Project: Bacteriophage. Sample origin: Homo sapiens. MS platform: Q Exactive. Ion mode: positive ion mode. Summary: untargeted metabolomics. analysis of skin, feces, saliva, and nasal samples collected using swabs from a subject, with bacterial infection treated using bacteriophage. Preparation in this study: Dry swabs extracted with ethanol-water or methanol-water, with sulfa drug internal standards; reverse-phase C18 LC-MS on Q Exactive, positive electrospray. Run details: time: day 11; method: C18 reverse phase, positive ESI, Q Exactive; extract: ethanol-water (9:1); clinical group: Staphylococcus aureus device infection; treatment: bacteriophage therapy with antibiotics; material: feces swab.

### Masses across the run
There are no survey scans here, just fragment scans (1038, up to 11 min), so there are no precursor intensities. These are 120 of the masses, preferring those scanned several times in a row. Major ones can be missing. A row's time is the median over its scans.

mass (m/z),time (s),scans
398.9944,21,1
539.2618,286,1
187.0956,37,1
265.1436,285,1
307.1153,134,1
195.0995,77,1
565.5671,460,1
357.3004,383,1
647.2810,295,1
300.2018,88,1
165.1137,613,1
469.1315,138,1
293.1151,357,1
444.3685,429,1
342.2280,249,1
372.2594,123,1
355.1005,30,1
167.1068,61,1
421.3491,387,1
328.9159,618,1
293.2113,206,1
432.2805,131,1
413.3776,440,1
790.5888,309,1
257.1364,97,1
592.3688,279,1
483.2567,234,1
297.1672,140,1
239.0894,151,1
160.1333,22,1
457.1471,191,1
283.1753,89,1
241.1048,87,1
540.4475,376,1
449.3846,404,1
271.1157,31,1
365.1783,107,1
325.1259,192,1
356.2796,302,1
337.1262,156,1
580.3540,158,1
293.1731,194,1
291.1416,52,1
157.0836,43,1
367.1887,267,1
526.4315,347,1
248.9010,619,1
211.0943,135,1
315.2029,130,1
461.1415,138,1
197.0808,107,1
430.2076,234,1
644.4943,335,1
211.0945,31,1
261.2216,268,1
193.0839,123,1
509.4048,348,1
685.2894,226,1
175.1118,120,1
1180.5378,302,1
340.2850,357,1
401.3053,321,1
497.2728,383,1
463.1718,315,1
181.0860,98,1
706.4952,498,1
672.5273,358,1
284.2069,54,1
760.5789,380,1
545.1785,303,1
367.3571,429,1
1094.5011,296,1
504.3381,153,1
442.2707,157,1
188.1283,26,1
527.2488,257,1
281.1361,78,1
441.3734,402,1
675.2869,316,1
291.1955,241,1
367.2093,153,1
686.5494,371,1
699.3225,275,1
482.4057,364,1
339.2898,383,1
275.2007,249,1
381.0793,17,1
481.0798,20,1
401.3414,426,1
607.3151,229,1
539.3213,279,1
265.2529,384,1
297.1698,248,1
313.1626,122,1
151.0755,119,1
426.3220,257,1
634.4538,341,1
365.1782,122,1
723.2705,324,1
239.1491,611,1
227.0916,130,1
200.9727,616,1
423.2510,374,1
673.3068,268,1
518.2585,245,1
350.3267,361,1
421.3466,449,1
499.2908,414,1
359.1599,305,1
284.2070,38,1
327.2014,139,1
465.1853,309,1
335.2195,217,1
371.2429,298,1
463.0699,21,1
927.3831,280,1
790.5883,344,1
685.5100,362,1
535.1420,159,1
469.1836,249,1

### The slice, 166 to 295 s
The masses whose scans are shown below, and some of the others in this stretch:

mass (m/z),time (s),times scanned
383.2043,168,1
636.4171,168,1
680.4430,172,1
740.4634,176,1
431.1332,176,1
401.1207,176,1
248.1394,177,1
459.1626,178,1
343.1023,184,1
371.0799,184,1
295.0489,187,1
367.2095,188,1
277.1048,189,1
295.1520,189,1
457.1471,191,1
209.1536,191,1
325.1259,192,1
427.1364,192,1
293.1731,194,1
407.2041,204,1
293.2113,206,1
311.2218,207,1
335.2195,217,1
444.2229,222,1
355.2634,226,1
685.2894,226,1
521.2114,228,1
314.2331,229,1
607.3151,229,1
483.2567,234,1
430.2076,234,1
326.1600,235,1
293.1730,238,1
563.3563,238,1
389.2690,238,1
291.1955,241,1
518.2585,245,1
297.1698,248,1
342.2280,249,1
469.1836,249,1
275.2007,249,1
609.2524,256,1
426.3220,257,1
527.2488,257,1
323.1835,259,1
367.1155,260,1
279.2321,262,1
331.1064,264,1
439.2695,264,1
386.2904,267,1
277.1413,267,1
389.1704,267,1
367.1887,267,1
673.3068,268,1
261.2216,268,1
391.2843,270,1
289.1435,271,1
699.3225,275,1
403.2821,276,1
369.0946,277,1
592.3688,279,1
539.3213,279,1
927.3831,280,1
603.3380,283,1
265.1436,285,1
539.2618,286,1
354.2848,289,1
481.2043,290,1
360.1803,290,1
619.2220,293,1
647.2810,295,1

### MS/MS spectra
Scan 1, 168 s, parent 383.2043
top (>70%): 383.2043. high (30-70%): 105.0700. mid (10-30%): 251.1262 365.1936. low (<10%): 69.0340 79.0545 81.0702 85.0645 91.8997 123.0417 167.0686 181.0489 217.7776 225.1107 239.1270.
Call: Ion C18H32NaO7+, likely [M+Na]+ of C18H32O7; structure open. (p = 0.95).
Peaks:
  69.0340: C4H5O+
  79.0545: C6H7+
  81.0702: C6H9+
  85.0645: C5H9O+
  105.0700: C8H9+
  123.0417: C5H8NaO2+
  167.0686: C7H12NaO3+
  181.0489: C9H9O4+
  225.1107: C10H18NaO4+
  251.1262: C12H20NaO4+
  365.1936: C18H30NaO6+ (H2O lost)
  383.2043: C18H32NaO7+ (precursor)

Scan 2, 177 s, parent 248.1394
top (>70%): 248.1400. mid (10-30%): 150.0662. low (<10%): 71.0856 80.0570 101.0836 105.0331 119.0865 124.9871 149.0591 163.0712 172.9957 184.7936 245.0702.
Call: Best ion formula, uncertain: C13H18N3O2+. A better scan would help confirm this. (p = 0.71).
Peaks:
  71.0856: C5H11+
  105.0331: C7H5O+
  119.0865: C9H11+
  149.0591: C9H9O2+ (C4H9N3 lost)
  150.0662: C7H8N3O+ (C6H10O lost)
  248.1400: C13H18N3O2+ (precursor)

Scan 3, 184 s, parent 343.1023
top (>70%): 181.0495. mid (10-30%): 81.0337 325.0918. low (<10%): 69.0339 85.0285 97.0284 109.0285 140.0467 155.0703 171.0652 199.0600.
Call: [M+H-H2O]+ of C15H20O10; a weak lead is COc1cc(C(=O)OCC2OC(O)C(O)C(O)C2O)cc(OC)c1O or something close to it. (p = 0.59).
Peaks:
  81.0337: C5H5O+
  85.0285: C4H5O2+
  109.0285: C6H5O2+
  155.0703: C8H11O3+
  181.0495: C9H9O4+
  199.0600: C9H11O5+
  325.0918: C15H17O8+ (H2O lost)

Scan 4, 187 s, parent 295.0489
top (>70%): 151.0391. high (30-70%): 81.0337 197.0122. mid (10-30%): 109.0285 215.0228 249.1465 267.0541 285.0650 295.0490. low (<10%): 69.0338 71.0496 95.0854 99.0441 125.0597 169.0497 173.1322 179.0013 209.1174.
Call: Reads as metal adduct ion. A better scan would help confirm this. (p = 0.82)

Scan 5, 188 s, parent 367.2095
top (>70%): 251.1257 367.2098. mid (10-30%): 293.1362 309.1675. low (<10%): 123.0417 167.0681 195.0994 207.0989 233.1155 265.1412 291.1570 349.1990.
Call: Ion C18H32NaO6+, likely [M+Na]+ of C18H32O6; structure open. (p = 0.88).
Peaks:
  123.0417: C5H8NaO2+
  167.0681: C7H12NaO3+
  233.1155: C12H18NaO3+
  251.1257: C12H20NaO4+
  265.1412: C13H22NaO4+
  291.1570: C15H24NaO4+ (C3H8O2 lost)
  293.1362: C14H22NaO5+ (C4H10O lost)
  309.1675: C15H26NaO5+ (C3H6O lost)
  349.1990: C18H30NaO5+ (H2O lost)
  367.2098: C18H32NaO6+ (precursor)

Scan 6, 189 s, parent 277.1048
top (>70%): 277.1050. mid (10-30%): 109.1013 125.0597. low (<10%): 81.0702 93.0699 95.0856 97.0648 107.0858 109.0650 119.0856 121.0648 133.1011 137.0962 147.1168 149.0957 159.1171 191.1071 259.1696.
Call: Ion C13H18NaO5+, likely [M+Na]+ of C13H18O5; structure open. (p = 0.81).
Peaks:
  81.0702: C6H9+
  93.0699: C7H9+
  95.0856: C7H11+
  97.0648: C6H9O+
  107.0858: C8H11+
  109.0650: C7H9O+
  109.1013: C8H13+
  119.0856: C9H11+
  121.0648: C8H9O+
  125.0597: C7H9O2+
  133.1011: C10H13+
  137.0962: C9H13O+
  147.1168: C11H15+
  149.0957: C10H13O+
  159.1171: C12H15+
  191.1071: C12H15O2+ (CH3NaO3 lost)
  277.1050: C13H18NaO5+ (precursor)

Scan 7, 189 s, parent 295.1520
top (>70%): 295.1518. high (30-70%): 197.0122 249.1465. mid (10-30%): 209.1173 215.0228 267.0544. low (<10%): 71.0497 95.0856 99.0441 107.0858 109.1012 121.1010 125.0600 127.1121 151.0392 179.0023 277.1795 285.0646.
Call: Best ion formula, uncertain: C14H24NaO5+. The call may need more than this one scan. (p = 0.62).
Peaks:
  71.0497: C4H7O+
  95.0856: C7H11+
  99.0441: C5H7O2+
  107.0858: C8H11+
  109.1012: C8H13+
  121.1010: C9H13+
  125.0600: C7H9O2+
  127.1121: C8H15O+
  151.0392: C8H7O3+
  209.1173: C12H17O3+
  249.1465: C13H22NaO3+ (CH2O2 lost)
  295.1518: C14H24NaO5+ (precursor)

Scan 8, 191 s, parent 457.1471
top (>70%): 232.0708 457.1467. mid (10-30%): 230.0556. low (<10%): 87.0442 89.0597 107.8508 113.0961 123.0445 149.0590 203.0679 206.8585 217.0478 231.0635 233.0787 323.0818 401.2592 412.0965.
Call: Ion C22H26NaO9+, likely [M+Na]+ of C22H26O9; structure open. (p = 0.89).
Peaks:
  87.0442: C4H7O2+
  113.0961: C7H13O+
  123.0445: C7H7O2+
  203.0679: C10H12NaO3+
  217.0478: C10H10NaO4+
  230.0556: C11H11NaO4+•
  231.0635: C11H12NaO4+
  232.0708: C11H13NaO4+•
  233.0787: C11H14NaO4+
  457.1467: C22H26NaO9+ (precursor)
Chance of each structure for C22H26O9 [M+Na]+:
  COc1cc(C(=O)C(CO)Oc2c(OC)cc(C=CCO)cc2OC)cc(OC)c1O (in silico) 12%
  COc1cc(C(O)C(CO)Oc2c(OC)cc(C=CCO)cc2OC)cc2c1OCO2 (in silico) 5%
  something else 83%

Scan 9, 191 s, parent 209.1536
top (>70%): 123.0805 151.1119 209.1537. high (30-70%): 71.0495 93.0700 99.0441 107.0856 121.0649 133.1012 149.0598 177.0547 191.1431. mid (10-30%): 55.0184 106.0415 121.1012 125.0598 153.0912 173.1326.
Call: Ion C13H21O2+, likely [M+H]+ of C13H20O2; structure open. (p = 0.76).
Peaks:
  55.0184: C3H3O+
  71.0495: C4H7O+
  93.0700: C7H9+
  99.0441: C5H7O2+
  106.0415: C7H6O+•
  107.0856: C8H11+
  121.0649: C8H9O+ (C5H12O lost)
  121.1012: C9H13+ (C4H8O2 lost)
  123.0805: C8H11O+ (C5H10O lost)
  125.0598: C7H9O2+ (C6H12 lost)
  133.1012: C10H13+ (C3H8O2 lost)
  151.1119: C10H15O+ (C3H6O lost)
  153.0912: C9H13O2+ (C4H8 lost)
  173.1326: C13H17+ (2 H2O lost)
  191.1431: C13H19O+ (H2O lost)
  209.1537: C13H21O2+ (precursor)
Chance of each structure for C13H20O2 [M+H]+:
  CC(=O)C=CC12OC1(C)CCCC2(C)C 15%
  3,5,5-trimethyl-4-(3-oxobutyl)cyclohex-2-en-1-one, CC(=O)CCC1C(C)=CC(=O)CC1(C)C 9%
  something else 76%

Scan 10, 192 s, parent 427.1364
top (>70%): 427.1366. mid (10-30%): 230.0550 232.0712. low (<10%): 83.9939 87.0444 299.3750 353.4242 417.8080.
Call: Best ion formula, uncertain: C21H24NaO8+. (p = 0.71).
Peaks:
  87.0444: C4H7O2+
  230.0550: C11H11NaO4+•
  232.0712: C11H13NaO4+•
  427.1366: C21H24NaO8+ (precursor)
Chance of each structure for C21H24O8 [M+Na]+:
  armaosigenin, COc1cc(C(O)C(CO)Oc2c(OC)cc(C=CC=O)cc2OC)ccc1O 17%
  COC(=O)C=Cc1ccc(OC(CO)C(O)c2ccc(O)c(OC)c2)c(OC)c1 4%
  something else 79%

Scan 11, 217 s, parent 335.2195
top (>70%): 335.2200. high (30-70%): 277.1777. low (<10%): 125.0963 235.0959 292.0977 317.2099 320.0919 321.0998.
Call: Ion C18H32NaO4+, likely [M+Na]+ of C18H32O4; structure open. (p = 0.95).
Peaks:
  277.1777: C15H26NaO3+ (C3H6O lost)
  317.2099: C18H30NaO3+ (H2O lost)
  335.2200: C18H32NaO4+ (precursor)

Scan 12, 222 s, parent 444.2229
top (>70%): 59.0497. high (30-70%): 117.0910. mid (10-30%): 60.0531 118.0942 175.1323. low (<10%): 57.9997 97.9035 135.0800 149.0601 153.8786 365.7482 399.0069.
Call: Candidate ion formulas, none certain: C21H34NO9+ 0.57. Top candidate: [M+NH4]+ of C21H30O9. Under C21H34NO9+: assigned product ions: 175.1323 C9H19O3+, 149.0601 C9H9O2+, 135.0800 C9H11O+, 117.0910 C6H13O2+, 59.0497 C3H7O+.

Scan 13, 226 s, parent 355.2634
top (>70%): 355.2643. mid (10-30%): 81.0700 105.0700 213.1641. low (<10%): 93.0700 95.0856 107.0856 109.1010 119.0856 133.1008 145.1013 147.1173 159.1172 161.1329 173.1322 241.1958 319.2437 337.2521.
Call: Composition C24H35O2+; not identified further. (p = 1.00).
Peaks:
  81.0700: C6H9+
  93.0700: C7H9+
  95.0856: C7H11+
  105.0700: C8H9+
  107.0856: C8H11+
  109.1010: C8H13+
  119.0856: C9H11+
  133.1008: C10H13+
  145.1013: C11H13+
  147.1173: C11H15+
  159.1172: C12H15+
  161.1329: C12H17+
  173.1322: C13H17+
  213.1641: C16H21+
  241.1958: C18H25+
  337.2521: C24H33O+ (H2O lost)
  355.2643: C24H35O2+ (precursor)

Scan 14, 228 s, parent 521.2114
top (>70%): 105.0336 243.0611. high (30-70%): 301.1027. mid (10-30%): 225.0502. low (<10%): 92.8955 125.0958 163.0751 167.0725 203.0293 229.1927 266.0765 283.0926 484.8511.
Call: Candidate ion formulas, none certain: C23H34N2NaO10+ 0.26.

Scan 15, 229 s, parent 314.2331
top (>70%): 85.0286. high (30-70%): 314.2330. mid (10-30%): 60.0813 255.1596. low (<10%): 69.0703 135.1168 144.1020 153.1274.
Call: Lipid CAR 10:1 (C17H32NO4, [M]+), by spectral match. Double-bond position and branching are not determined.
Peaks:
  60.0813: C3H10N+
  85.0286: C4H5O2+
  135.1168: C10H15+
  153.1274: C10H17O+
  255.1596: C14H23O4+ (C3H9N lost)
  314.2330: C17H32NO4+ (precursor)

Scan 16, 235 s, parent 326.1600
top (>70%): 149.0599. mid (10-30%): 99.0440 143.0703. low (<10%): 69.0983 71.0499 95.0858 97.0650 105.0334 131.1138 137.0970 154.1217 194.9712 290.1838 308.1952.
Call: Ion C16H24NO6+, likely [M+NH4]+ of C16H20O6; structure open. (p = 0.97).
Peaks:
  71.0499: C4H7O+
  95.0858: C7H11+
  97.0650: C6H9O+
  99.0440: C5H7O2+
  105.0334: C7H5O+
  137.0970: C9H13O+
  143.0703: C7H11O3+
  149.0599: C9H9O2+
Chance of each structure for C16H20O6 [M+NH4]+:
  CC(=O)CCC(=O)OCCOCCOC(=O)c1ccccc1 (in silico) 20%
  something else 80%

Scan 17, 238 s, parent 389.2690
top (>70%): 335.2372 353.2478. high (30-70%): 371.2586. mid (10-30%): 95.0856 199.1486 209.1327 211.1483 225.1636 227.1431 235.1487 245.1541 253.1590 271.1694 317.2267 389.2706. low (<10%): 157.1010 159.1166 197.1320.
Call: Composition C24H37O4+; not identified further. (p = 1.00).
Peaks:
  95.0856: C7H11+
  157.1010: C12H13+
  159.1166: C12H15+
  197.1320: C15H17+
  199.1486: C15H19+
  209.1327: C16H17+
  211.1483: C16H19+
  225.1636: C17H21+
  227.1431: C16H19O+
  245.1541: C16H21O2+
  271.1694: C18H23O2+
  317.2267: C24H29+
  335.2372: C24H31O+ (3 H2O lost)
  353.2478: C24H33O2+ (2 H2O lost)
  371.2586: C24H35O3+ (H2O lost)
  389.2706: C24H37O4+ (precursor)

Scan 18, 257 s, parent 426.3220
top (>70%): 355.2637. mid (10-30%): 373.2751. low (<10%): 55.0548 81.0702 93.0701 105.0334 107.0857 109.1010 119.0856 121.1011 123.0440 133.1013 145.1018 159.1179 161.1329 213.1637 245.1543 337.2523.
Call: C24H40O5, [M+NH4]+: cholic acid or an isomer (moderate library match). CC(CCC(=O)O)C1CCC2C3C(O)CC4CC(O)CCC4(C)C3CC(O)C12C.
Peaks:
  55.0548: C4H7+
  81.0702: C6H9+
  93.0701: C7H9+
  107.0857: C8H11+
  109.1010: C8H13+
  119.0856: C9H11+
  121.1011: C9H13+
  133.1013: C10H13+
  145.1018: C11H13+
  159.1179: C12H15+
  161.1329: C12H17+
  213.1637: C16H21+
  337.2523: C24H33O+
  355.2637: C24H35O2+
  373.2751: C24H37O3+ (2 H2O + NH3 lost)

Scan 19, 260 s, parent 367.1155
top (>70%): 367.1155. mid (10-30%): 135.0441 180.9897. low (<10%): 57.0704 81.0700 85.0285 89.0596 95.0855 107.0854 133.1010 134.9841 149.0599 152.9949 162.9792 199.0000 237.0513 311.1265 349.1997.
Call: Level 4: C14H24O9P+.
Peaks:
  57.0704: C4H9+
  81.0700: C6H9+
  85.0285: C4H5O2+
  89.0596: C4H9O2+
  95.0855: C7H11+
  135.0441: C8H7O2+
  152.9949: C3H6O5P+
  162.9792: C4H4O5P+
  180.9897: C4H6O6P+
  199.0000: C4H8O7P+
  311.1265: C12H24O7P+ (C2O2 lost)
  367.1155: C14H24O9P+ (precursor)

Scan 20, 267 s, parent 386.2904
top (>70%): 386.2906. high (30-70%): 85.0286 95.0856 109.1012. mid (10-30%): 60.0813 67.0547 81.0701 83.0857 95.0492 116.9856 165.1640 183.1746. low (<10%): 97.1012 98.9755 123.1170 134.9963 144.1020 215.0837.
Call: Lipid: CAR 14:1;O (C21H39NO5, [M+H]+). The places of the oxygens and of any double bond are not determined.
Peaks:
  60.0813: C3H10N+
  67.0547: C5H7+
  81.0701: C6H9+
  83.0857: C6H11+
  85.0286: C4H5O2+
  95.0492: C6H7O+
  95.0856: C7H11+
  97.1012: C7H13+
  109.1012: C8H13+
  123.1170: C9H15+
  144.1020: C7H14NO2+
  165.1640: C12H21+
  183.1746: C12H23O+
  386.2906: C21H40NO5+ (precursor)

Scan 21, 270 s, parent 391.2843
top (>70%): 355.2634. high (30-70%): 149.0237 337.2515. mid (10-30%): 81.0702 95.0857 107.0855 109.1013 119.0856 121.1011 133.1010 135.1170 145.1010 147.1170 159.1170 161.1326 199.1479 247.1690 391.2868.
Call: Ion C24H39O4+, likely [M+H]+ of C24H38O4; structure open. (p = 0.74).
Peaks:
  81.0702: C6H9+
  95.0857: C7H11+
  107.0855: C8H11+
  109.1013: C8H13+
  119.0856: C9H11+
  121.1011: C9H13+
  133.1010: C10H13+
  135.1170: C10H15+
  145.1010: C11H13+
  147.1170: C11H15+
  149.0237: C8H5O3+
  159.1170: C12H15+
  161.1326: C12H17+
  199.1479: C15H19+
  247.1690: C16H23O2+
  355.2634: C24H35O2+ (2 H2O lost)
  391.2868: C24H39O4+ (precursor)
Chance of each structure for C24H38O4 [M+H]+:
  3beta,7beta-Dihydroxychol-5-en-24-oic Acid, CC(CCC(=O)O)C1CCC2C3C(O)C=C4CC(O)CCC4(C)C3CCC12C 5%
  3beta,6beta-Dihydroxychol-4-en-24-oic Acid, CC(CCC(=O)O)C1CCC2C3CC(O)C4=CC(O)CCC4(C)C3CCC12C 4%
  3beta-Hydroxy-11-oxo-5beta-cholan-24-oic Acid, CC(CCC(=O)O)C1CCC2C3CCC4CC(O)CCC4(C)C3C(=O)CC12C 4%
  something else 87%

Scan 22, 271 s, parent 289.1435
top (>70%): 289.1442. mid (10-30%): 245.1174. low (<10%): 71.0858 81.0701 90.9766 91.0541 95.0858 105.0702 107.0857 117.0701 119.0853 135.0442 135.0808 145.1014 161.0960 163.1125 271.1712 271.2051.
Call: Composition C17H21O4+; not identified further. (p = 0.96).
Peaks:
  71.0858: C5H11+
  81.0701: C6H9+
  91.0541: C7H7+
  95.0858: C7H11+
  105.0702: C8H9+
  107.0857: C8H11+
  117.0701: C9H9+
  119.0853: C9H11+
  135.0442: C8H7O2+
  135.0808: C9H11O+
  145.1014: C11H13+
  161.0960: C11H13O+
  163.1125: C11H15O+
  245.1174: C15H17O3+ (C2H4O lost)
  289.1442: C17H21O4+ (precursor)

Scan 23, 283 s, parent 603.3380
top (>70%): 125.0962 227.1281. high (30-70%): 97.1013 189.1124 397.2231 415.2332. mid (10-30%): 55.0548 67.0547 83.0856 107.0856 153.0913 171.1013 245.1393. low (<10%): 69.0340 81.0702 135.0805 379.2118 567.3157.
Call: Composition C30H51O12+; not identified further. (p = 0.97).
Peaks:
  55.0548: C4H7+
  67.0547: C5H7+
  69.0340: C4H5O+
  81.0702: C6H9+
  83.0856: C6H11+
  97.1013: C7H13+
  107.0856: C8H11+
  125.0962: C8H13O+
  135.0805: C9H11O+
  153.0913: C9H13O2+
  171.1013: C9H15O3+
  189.1124: C9H17O4+
  227.1281: C12H19O4+
  245.1393: C12H21O5+
  379.2118: C21H31O6+
  397.2231: C21H33O7+
  415.2332: C21H35O8+
  567.3157: C30H47O10+ (2 H2O lost)

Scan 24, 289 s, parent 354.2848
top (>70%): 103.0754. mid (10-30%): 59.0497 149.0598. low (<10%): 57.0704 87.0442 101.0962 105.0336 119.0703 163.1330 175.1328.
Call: Ion C17H40NO6+, likely [M+NH4]+ of C17H36O6; structure open. (p = 0.93).
Peaks:
  59.0497: C3H7O+
  87.0442: C4H7O2+
  101.0962: C6H13O+
  103.0754: C5H11O2+
  105.0336: C7H5O+
Chance of each structure for C17H36O6 [M+NH4]+:
  CCCCOCCOCCOCOCCOCCOCCCC 42%
  something else 58%

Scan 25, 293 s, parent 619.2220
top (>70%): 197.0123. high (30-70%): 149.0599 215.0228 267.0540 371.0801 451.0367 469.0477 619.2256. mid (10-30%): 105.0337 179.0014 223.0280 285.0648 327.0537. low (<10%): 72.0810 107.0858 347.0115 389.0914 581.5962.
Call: Fragments with one fitting formula: 107.0858 C8H11+, 72.0810 C4H10N+.

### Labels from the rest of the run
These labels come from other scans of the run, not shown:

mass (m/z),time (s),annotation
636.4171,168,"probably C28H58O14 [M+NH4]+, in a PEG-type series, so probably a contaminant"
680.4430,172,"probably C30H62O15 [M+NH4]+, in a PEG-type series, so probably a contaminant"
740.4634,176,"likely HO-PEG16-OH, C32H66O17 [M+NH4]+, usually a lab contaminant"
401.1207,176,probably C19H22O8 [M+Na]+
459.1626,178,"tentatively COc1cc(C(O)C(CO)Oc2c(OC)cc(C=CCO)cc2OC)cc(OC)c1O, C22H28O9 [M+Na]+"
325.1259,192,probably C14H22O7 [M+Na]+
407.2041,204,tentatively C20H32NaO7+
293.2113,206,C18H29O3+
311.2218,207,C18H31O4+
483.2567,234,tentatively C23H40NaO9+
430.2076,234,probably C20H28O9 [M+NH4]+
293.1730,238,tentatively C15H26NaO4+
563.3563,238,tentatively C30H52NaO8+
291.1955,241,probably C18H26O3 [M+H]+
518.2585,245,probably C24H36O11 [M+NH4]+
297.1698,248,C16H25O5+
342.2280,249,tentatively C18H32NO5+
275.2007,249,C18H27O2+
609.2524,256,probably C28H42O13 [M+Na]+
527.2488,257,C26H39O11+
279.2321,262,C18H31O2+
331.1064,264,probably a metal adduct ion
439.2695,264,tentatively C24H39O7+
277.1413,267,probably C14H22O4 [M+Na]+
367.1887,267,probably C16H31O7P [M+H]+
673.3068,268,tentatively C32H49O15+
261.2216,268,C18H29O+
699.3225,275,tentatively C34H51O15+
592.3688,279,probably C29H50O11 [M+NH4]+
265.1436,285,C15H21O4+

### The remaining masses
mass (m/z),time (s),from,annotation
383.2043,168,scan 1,probably C18H32O7 [M+Na]+
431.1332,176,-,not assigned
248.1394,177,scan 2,tentatively C13H18N3O2+
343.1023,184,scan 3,"tentatively COc1cc(C(=O)OCC2OC(O)C(O)C(O)C2O)cc(OC)c1O or an isomer, C15H20O10 [M+H-H2O]+"
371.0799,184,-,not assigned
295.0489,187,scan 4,probably a metal adduct ion
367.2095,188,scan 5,probably C18H32O6 [M+Na]+
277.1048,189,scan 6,probably C13H18O5 [M+Na]+
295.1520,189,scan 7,tentatively C14H24NaO5+
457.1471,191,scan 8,probably C22H26O9 [M+Na]+
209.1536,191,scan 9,probably C13H20O2 [M+H]+
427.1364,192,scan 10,tentatively C21H24NaO8+
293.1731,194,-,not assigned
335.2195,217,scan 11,probably C18H32O4 [M+Na]+
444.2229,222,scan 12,not assigned
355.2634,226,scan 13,C24H35O2+
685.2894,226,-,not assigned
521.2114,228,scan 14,not assigned
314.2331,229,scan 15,"putatively CAR 10:1, C17H32NO4 [M]+"
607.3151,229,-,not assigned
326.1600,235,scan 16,probably C16H20O6 [M+NH4]+
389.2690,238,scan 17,C24H37O4+
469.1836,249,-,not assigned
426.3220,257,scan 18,"tentatively cholic acid or an isomer, C24H40O5 [M+NH4]+"
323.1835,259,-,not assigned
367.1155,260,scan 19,C14H24O9P+
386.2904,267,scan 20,"CAR 14:1;O, C21H39NO5 [M+H]+"
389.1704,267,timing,probably [M+Na]+ of the molecule that gives 367.1887 (C16H31O7P)
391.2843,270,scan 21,probably C24H38O4 [M+H]+
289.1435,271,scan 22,C17H21O4+
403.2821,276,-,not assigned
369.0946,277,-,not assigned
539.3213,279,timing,probably [M+H-2H2O]+ of the molecule that gives 592.3688 (C29H50O11)
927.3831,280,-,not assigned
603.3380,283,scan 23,C30H51O12+
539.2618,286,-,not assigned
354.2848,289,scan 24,probably C17H36O6 [M+NH4]+
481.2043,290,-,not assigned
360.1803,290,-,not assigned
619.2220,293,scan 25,not assigned
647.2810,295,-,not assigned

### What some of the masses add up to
- At 267 s, 2 masses probably come from one molecule, C16H31O7P: 367.1887 [M+H]+ and 389.1704 [M+Na]+.
- At 279 s, 2 masses probably come from one molecule, C29H50O11: 592.3688 [M+NH4]+ and 539.3213 [M+H-2H2O]+.